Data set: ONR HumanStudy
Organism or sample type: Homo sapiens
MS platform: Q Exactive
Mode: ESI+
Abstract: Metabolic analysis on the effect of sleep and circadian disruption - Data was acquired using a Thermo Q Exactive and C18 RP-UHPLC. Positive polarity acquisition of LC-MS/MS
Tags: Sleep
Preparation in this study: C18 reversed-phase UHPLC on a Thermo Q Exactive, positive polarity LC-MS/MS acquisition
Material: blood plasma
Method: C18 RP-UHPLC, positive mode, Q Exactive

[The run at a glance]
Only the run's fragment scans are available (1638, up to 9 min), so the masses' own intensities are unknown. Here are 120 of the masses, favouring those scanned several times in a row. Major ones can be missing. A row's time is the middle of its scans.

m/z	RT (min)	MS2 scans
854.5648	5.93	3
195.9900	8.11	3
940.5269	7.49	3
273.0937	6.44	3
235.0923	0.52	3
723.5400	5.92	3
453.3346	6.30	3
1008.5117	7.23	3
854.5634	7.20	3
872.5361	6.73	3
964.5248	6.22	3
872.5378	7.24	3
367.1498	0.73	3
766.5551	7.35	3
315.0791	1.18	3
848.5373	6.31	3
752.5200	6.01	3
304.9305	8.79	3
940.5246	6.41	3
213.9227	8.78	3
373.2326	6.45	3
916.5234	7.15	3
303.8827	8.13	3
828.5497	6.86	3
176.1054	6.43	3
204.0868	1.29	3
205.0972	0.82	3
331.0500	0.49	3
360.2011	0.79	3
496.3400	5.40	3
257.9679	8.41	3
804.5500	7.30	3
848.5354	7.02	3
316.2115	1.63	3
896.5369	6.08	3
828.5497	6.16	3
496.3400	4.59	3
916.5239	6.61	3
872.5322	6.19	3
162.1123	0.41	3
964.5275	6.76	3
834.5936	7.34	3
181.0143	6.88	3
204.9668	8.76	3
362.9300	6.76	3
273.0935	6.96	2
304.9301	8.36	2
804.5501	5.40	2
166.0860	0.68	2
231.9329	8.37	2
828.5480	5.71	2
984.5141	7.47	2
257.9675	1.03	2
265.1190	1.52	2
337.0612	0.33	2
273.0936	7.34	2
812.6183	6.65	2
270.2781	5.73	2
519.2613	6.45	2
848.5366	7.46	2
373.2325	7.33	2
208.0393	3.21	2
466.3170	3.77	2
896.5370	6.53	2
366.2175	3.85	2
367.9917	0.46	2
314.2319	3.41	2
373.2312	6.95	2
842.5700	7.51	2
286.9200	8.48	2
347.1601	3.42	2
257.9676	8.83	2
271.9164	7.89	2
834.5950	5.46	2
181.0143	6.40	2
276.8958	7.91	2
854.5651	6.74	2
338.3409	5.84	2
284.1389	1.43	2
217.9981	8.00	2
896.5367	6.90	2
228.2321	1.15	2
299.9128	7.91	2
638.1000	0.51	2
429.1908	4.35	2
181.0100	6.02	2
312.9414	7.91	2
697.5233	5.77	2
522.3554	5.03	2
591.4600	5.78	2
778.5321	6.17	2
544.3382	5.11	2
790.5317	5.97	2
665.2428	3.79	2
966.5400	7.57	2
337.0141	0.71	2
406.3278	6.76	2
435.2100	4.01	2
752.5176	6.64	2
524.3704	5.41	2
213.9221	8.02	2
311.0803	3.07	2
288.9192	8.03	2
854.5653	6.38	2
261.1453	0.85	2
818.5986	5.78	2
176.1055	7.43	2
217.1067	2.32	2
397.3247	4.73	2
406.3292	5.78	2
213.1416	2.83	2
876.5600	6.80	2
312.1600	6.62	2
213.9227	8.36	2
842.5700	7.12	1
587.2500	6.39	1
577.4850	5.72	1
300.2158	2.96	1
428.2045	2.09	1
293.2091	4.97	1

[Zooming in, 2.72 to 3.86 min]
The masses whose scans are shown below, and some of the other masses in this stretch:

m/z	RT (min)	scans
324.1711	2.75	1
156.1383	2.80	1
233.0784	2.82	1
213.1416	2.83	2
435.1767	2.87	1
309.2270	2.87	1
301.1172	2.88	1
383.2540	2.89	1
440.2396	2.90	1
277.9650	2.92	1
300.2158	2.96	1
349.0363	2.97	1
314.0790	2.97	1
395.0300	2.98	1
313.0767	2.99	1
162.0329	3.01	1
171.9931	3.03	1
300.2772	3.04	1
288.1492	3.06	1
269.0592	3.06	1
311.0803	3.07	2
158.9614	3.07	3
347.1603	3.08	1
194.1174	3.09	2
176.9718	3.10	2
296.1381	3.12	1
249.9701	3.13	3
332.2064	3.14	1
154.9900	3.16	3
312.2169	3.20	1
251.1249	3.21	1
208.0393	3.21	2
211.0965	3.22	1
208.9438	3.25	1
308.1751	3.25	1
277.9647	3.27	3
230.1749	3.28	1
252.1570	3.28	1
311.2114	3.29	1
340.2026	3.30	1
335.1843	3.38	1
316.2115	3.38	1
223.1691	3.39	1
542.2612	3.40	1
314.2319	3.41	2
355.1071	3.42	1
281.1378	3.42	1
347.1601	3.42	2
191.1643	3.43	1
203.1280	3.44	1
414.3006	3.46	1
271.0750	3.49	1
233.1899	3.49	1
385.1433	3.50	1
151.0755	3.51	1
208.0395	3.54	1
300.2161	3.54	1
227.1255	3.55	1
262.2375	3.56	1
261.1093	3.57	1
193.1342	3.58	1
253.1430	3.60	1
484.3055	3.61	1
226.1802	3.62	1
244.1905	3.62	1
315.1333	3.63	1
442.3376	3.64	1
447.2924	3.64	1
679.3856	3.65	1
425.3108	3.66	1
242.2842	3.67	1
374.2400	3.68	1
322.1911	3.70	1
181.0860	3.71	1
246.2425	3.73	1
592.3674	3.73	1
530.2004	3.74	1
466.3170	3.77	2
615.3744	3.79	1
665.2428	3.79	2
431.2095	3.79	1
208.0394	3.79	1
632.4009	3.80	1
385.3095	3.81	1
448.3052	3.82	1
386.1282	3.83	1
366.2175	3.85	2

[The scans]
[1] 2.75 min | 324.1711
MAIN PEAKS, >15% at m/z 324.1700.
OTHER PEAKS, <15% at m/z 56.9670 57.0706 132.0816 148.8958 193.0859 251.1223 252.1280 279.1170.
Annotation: Tentative composition C19H22N3O2+. A better scan would help confirm this.

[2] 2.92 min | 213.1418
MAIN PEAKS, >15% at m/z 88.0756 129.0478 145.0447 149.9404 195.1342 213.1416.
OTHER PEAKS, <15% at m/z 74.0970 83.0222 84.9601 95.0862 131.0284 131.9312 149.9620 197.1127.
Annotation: Small ions: 95.0862 C7H11+, 74.0970 C4H12N+.

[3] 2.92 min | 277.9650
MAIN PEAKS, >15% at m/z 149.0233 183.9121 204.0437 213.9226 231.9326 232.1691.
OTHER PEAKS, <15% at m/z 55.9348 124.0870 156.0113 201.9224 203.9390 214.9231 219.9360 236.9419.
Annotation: Likely inorganic or metal-containing ion. Estimated probability 0.80.

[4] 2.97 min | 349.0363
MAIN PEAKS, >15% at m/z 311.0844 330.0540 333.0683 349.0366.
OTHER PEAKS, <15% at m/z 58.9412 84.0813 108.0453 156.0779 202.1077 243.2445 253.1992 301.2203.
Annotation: Tentative composition C12H14KN4O4S+. A better scan would help confirm this. Much of the strong signal is not assigned to this ion.

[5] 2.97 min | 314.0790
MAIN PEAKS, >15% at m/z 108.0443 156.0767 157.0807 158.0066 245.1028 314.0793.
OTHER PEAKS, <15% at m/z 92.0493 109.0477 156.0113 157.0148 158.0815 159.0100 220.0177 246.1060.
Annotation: Small ions: 158.0815 C7H12NO3+, 92.0493 C6H6N+.

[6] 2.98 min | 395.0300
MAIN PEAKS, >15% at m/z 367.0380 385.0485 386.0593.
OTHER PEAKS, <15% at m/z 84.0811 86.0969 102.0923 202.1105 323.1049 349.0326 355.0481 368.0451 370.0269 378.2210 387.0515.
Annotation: Small ions: 102.0923 C5H12NO+, 86.0969 C5H12N+.

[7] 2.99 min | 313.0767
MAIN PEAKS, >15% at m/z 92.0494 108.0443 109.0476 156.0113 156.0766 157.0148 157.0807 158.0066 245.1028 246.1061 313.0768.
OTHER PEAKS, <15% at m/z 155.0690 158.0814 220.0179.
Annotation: Small ions: 92.0494 C6H6N+.

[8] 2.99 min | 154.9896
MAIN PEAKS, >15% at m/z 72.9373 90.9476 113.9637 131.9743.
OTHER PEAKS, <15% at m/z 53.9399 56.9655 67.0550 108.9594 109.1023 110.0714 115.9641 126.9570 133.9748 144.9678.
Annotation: Likely inorganic or metal-containing ion. Estimated probability 0.80.

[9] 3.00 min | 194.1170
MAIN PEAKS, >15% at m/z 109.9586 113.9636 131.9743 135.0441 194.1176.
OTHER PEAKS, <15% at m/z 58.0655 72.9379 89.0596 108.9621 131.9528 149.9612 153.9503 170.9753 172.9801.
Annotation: Tentative composition C11H16NO2+.

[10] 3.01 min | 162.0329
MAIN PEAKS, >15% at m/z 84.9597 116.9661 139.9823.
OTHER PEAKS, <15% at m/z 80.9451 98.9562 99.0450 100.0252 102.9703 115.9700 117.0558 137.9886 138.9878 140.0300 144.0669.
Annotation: Likely inorganic or metal-containing ion. Estimated probability 0.80.

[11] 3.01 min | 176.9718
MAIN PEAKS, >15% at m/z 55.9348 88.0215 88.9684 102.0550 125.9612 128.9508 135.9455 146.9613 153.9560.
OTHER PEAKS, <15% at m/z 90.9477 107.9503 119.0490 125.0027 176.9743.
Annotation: Likely inorganic or metal-containing ion. Estimated probability 0.80.

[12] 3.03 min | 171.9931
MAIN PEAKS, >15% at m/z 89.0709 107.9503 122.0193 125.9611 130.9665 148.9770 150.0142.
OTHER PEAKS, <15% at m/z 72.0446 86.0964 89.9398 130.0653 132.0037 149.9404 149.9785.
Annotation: Likely inorganic or metal-containing ion. Estimated probability 0.80.

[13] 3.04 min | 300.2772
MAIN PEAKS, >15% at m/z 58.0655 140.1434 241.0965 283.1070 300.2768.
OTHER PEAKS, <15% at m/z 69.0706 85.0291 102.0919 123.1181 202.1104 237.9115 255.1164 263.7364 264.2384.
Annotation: Small ions: 85.0291 C4H5O2+, 58.0655 C3H8N+.

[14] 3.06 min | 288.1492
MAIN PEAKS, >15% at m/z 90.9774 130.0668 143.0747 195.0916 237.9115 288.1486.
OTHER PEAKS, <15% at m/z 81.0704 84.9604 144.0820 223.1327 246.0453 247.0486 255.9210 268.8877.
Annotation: [M+H]+ of C19H17N3; a weak lead is C.I. Basic Red 9, N=C1C=CC(=C(c2ccc(N)cc2)c2ccc(N)cc2)C=C1 or something close to it.

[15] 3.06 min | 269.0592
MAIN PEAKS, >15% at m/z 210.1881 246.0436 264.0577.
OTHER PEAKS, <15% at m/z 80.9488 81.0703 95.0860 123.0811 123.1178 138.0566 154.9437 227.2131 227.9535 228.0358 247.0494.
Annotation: Small ions: 123.0811 C8H11O+, 95.0860 C7H11+, 81.0703 C6H9+.

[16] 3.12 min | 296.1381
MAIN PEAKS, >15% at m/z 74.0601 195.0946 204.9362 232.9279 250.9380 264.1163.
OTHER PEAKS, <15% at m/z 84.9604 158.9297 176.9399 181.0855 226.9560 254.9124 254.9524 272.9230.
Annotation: Small ions: 74.0601 C3H8NO+.

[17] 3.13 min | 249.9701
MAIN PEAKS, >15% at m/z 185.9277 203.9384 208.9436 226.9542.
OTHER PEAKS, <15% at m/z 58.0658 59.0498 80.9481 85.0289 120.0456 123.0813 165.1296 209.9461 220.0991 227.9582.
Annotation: Likely inorganic or metal-containing ion. Estimated probability 0.80.

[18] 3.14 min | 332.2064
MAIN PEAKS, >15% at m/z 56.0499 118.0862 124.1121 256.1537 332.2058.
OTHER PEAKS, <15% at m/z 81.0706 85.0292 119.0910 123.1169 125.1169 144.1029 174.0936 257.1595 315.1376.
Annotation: C16H30NO6+; most likely C16H29NO6 as [M+H]+. No structure assigned. Estimated probability 0.83.
Peak formulas, by exact mass:
  332.2058 = precursor
  256.1537 = C13H22NO4+ (C3H8O2 lost)
  124.1121 = C8H14N+
  123.1169 = C9H15+
  118.0862 = C5H12NO2+
  85.0292 = C4H5O2+
  81.0706 = C6H9+
  56.0499 = C3H6N+

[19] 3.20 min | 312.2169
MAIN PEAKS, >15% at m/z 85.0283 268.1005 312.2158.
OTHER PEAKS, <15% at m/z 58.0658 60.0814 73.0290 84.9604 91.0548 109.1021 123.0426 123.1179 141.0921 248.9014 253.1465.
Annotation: Tentative composition C17H30NO4+. A better scan would help confirm this. Estimated probability 0.82.
Peak formulas, by exact mass:
  312.2158 = precursor
  109.1021 = C8H13+
  91.0548 = C7H7+
  85.0283 = C4H5O2+
  73.0290 = C3H5O2+
  60.0814 = C3H10N+
  58.0658 = C3H8N+

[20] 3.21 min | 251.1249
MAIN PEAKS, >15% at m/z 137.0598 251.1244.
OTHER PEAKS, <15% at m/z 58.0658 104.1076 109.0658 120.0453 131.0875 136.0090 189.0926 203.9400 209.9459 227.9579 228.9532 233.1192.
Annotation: Tentative composition C12H20NaO4+. A better scan would help confirm this.

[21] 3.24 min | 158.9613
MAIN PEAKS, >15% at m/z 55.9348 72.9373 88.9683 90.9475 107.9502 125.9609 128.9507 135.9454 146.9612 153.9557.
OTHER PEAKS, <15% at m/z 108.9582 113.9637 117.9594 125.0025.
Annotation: Likely salt cluster ion. Estimated probability 0.80.

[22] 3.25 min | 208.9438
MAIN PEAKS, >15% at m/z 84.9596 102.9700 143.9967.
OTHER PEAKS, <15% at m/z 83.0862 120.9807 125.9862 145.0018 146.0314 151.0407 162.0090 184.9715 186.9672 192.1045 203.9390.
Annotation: Likely inorganic or metal-containing ion. Estimated probability 0.80.

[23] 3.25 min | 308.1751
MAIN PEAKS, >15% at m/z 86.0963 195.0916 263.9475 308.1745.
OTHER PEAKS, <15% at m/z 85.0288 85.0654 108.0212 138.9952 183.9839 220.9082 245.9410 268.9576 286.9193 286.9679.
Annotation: Tentative composition C19H22N3O+. Estimated probability 0.60.
Possible structures for C19H21N3O [M+H]+ (probability):
  0.16 CCN(CC)CC(=O)Nc1c2ccccc2nc2ccccc12 (in silico)
  0.84 none of these
Peak formulas, by exact mass:
  308.1745 = precursor
  195.0916 = C13H11N2+
  86.0963 = C5H12N+
  85.0654 = C5H9O+

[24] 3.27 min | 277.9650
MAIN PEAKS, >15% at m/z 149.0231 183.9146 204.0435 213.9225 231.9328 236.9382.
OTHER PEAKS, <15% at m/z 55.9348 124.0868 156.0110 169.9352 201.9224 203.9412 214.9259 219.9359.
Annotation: Likely inorganic or metal-containing ion. Estimated probability 0.80.

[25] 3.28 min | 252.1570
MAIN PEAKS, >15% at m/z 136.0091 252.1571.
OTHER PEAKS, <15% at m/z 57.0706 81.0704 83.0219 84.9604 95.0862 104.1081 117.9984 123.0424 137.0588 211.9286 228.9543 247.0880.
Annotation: Tentative composition C12H23NNaO3+. A better scan would help confirm this.

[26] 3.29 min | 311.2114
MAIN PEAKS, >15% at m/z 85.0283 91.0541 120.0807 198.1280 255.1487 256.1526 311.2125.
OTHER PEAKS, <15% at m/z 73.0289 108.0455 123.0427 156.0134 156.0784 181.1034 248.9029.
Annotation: Ranked ion formulas (unconfirmed): C20H27N2O+ 0.43. Precursor loses C4H8 to 255.1487. Small ions: 120.0807 C8H10N+, 91.0541 C7H7+, 85.0283 C4H5O2+, 73.0289 C3H5O2+. Possible markers: 120.0807 (phenylalanine immonium), 91.0541 (benzyl or tropylium).

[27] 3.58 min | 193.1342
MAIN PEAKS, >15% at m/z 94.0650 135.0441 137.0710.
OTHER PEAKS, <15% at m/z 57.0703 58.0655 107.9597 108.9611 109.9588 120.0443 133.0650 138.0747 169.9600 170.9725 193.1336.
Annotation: C11H17N2O+; most likely C11H16N2O as [M+H]+. No structure assigned. Estimated probability 0.90.
Peak formulas, by exact mass:
  193.1336 = precursor
  137.0710 = C7H9N2O+ (C4H8 lost)
  94.0650 = C6H8N+ (C5H9NO lost)
  58.0655 = C3H8N+

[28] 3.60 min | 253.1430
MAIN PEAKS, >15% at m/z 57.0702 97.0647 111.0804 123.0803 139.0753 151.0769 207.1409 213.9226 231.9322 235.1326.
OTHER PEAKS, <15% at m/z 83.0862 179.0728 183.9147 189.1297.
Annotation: C14H21O4+; most likely C14H20O4 as [M+H]+. No structure assigned. Estimated probability 0.94.
Peak formulas, by exact mass:
  235.1326 = C14H19O3+ (H2O lost)
  139.0753 = C8H11O2+
  123.0803 = C8H11O+
  111.0804 = C7H11O+
  97.0647 = C6H9O+
  83.0862 = C6H11+
  57.0702 = C4H9+

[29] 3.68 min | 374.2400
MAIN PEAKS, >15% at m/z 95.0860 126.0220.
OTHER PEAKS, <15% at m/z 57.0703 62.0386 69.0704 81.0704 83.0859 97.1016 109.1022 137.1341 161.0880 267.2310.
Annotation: Small ions: 109.1022 C8H13+, 97.1016 C7H13+, 95.0860 C7H11+, 83.0859 C6H11+, 81.0704 C6H9+, 69.0704 C5H9+, 57.0703 C4H9+.

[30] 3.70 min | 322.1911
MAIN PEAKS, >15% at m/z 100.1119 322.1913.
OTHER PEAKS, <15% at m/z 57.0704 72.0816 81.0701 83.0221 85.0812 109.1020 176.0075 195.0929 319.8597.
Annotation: Tentative composition C20H24N3O+. Estimated probability 0.74.
Peak formulas, by exact mass:
  322.1913 = precursor
  195.0929 = C13H11N2+
  109.1020 = C8H13+
  100.1119 = C6H14N+
  81.0701 = C6H9+
  72.0816 = C4H10N+
  57.0704 = C4H9+

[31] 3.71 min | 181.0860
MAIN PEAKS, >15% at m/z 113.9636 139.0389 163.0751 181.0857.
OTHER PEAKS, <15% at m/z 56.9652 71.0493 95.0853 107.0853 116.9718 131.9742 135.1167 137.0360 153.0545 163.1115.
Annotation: Composition C10H13O3+; not identified further. Estimated probability 1.00.
Possible structures for C10H12O3 [M+H]+ (probability):
  0.17 1-(2,4-Dihydroxyphenyl)-1-butanone, CCCC(=O)c1ccc(O)cc1O
  0.04 4-hydroxy-6-pent-4-enylpyran-2-one, C=CCCCc1cc(O)cc(=O)o1
  0.79 none of these
Peak formulas, by exact mass:
  181.0857 = precursor
  163.0751 = C10H11O2+ (H2O lost)
  153.0545 = C8H9O3+ (C2H4 lost)
  139.0389 = C7H7O3+ (C3H6 lost)
  107.0853 = C8H11+ (C2H2O3 lost)
  95.0853 = C7H11+ (C3H2O3 lost)
  71.0493 = C4H7O+

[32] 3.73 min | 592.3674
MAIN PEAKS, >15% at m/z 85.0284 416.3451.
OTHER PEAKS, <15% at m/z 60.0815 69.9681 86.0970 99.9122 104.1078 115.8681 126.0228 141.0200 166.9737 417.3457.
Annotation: C29H54NO11+; most likely C29H53NO11 as [M+H]+. No structure assigned. Estimated probability 0.82.
Peak formulas, by exact mass:
  104.1078 = C5H14NO+
  86.0970 = C5H12N+
  85.0284 = C4H5O2+
  60.0815 = C3H10N+

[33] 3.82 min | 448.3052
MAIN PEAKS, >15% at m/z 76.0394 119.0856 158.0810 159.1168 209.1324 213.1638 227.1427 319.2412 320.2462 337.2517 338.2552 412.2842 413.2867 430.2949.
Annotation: [M+H-H2O]+, C26H43NO6, C1C2C(C(O)CC3CC(O)CCC32C)C2CCC(C(C)CCC(=O)NCC(=O)O)C2(C)C1O, glycocholic acid [level 2].
Peak formulas, by exact mass:
  430.2949 = C26H40NO4+ (H2O lost)
  412.2842 = C26H38NO3+ (2 H2O lost)
  337.2517 = C24H33O+
  319.2412 = C24H31+
  227.1427 = C16H19O+
  213.1638 = C16H21+
  209.1324 = C16H17+
  159.1168 = C12H15+
  158.0810 = C7H12NO3+ (*C(C)CCC(=O)NCC(=O)O)
  119.0856 = C9H11+
  76.0394 = C2H6NO2+

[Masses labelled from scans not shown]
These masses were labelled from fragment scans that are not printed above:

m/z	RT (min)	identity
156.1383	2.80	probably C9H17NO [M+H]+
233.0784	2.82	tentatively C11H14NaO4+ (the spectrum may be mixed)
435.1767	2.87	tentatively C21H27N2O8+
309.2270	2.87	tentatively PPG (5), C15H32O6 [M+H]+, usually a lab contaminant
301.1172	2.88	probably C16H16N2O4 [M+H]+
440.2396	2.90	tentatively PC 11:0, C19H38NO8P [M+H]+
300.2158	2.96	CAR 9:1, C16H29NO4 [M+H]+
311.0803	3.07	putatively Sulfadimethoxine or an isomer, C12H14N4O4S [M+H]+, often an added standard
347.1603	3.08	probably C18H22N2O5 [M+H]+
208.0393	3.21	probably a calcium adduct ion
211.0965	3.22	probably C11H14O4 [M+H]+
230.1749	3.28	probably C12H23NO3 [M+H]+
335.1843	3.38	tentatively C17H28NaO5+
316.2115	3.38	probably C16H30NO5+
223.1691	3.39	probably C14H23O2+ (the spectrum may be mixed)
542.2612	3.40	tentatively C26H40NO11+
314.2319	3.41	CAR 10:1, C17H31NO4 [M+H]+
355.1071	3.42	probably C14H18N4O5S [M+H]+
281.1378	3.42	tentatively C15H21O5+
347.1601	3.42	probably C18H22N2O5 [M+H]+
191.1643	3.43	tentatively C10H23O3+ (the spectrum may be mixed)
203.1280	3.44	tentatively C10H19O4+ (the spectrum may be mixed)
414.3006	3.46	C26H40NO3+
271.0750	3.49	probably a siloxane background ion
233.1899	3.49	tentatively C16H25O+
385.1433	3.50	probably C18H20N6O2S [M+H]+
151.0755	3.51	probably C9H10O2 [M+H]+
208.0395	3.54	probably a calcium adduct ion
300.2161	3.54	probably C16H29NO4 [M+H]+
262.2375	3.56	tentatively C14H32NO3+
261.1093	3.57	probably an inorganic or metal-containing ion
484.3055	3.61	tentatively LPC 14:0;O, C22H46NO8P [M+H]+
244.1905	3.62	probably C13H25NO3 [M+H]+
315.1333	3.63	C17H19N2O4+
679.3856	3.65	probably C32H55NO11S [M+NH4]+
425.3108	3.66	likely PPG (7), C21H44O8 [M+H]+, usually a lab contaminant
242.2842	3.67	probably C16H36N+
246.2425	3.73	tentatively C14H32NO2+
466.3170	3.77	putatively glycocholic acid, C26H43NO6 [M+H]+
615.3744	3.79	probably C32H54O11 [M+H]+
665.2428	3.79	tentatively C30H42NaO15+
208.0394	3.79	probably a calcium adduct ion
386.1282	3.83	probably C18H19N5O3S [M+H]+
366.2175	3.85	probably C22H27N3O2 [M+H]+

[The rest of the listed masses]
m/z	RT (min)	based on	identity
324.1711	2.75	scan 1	tentatively C19H22N3O2+
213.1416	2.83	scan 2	no label
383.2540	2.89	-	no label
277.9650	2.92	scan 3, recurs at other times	probably an inorganic or metal-containing ion (perhaps background, or a peak's tail)
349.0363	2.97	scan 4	tentatively C12H14KN4O4S+ (the spectrum may be mixed)
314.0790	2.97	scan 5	no label
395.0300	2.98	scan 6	no label
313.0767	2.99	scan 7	no label
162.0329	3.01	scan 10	probably an inorganic or metal-containing ion
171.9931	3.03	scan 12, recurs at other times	probably an inorganic or metal-containing ion (perhaps background, or a peak's tail)
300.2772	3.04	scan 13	no label
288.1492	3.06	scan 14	tentatively C.I. Basic Red 9 or an isomer, C19H17N3 [M+H]+, usually a lab contaminant
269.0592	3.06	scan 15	no label
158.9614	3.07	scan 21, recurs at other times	probably a salt cluster ion (perhaps background, or a peak's tail)
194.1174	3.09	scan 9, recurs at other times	tentatively C11H16NO2+ (perhaps background, or a peak's tail)
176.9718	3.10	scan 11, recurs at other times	probably an inorganic or metal-containing ion (perhaps background, or a peak's tail)
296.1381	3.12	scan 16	no label
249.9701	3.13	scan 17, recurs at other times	probably an inorganic or metal-containing ion (perhaps background, or a peak's tail)
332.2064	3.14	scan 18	probably C16H29NO6 [M+H]+
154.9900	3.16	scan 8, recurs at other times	probably an inorganic or metal-containing ion (perhaps background, or a peak's tail)
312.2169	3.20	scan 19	tentatively C17H30NO4+
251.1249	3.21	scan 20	tentatively C12H20NaO4+
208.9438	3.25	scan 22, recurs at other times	probably an inorganic or metal-containing ion (perhaps background, or a peak's tail)
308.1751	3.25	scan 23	tentatively C19H22N3O+
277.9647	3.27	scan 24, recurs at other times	probably an inorganic or metal-containing ion (perhaps background, or a peak's tail)
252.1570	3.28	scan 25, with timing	probably [M+Na]+ of the molecule that gives 230.1749 (C12H23NO3)
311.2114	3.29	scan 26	no label
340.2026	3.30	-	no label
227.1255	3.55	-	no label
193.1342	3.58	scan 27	probably C11H16N2O [M+H]+
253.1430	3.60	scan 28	probably C14H20O4 [M+H]+
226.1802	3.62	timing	probably [M+H-H2O]+ of the molecule that gives 244.1905 (C13H25NO3)
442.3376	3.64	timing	probably [M+NH4]+ of the molecule that gives 425.3108 (likely PPG (7)), usually a lab contaminant
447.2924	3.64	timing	probably [M+Na]+ of the molecule that gives 425.3108 (likely PPG (7)), usually a lab contaminant
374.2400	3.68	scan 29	no label
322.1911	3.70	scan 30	tentatively C20H24N3O+
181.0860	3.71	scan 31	C10H13O3+
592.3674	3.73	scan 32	probably C29H53NO11 [M+H]+
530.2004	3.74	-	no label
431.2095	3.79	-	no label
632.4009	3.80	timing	probably [M+NH4]+ of the molecule that gives 615.3744 (C32H54O11)
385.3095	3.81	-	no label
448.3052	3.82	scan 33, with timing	probably [M+H-H2O]+ of the molecule that gives 466.3170 (putatively glycocholic acid)

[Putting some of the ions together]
- At 3.28 min, 2 masses probably come from one molecule, C12H23NO3: 230.1749 [M+H]+ and 252.1570 [M+Na]+.
- At 3.62 min, 2 masses probably come from one molecule, C13H25NO3: 244.1905 [M+H]+ and 226.1802 [M+H-H2O]+.
- At 3.66 min, 3 masses probably come from one molecule, likely PPG (7) (C21H44O8), usually a lab contaminant: 425.3108 [M+H]+, 447.2924 [M+Na]+ and 442.3376 [M+NH4]+.
- At 3.77 min, 2 masses probably come from one molecule, putatively glycocholic acid (C26H43NO6): 466.3170 [M+H]+ and 448.3052 [M+H-H2O]+.
- At 3.79 min, 2 masses probably come from one molecule, C32H54O11: 615.3744 [M+H]+ and 632.4009 [M+NH4]+.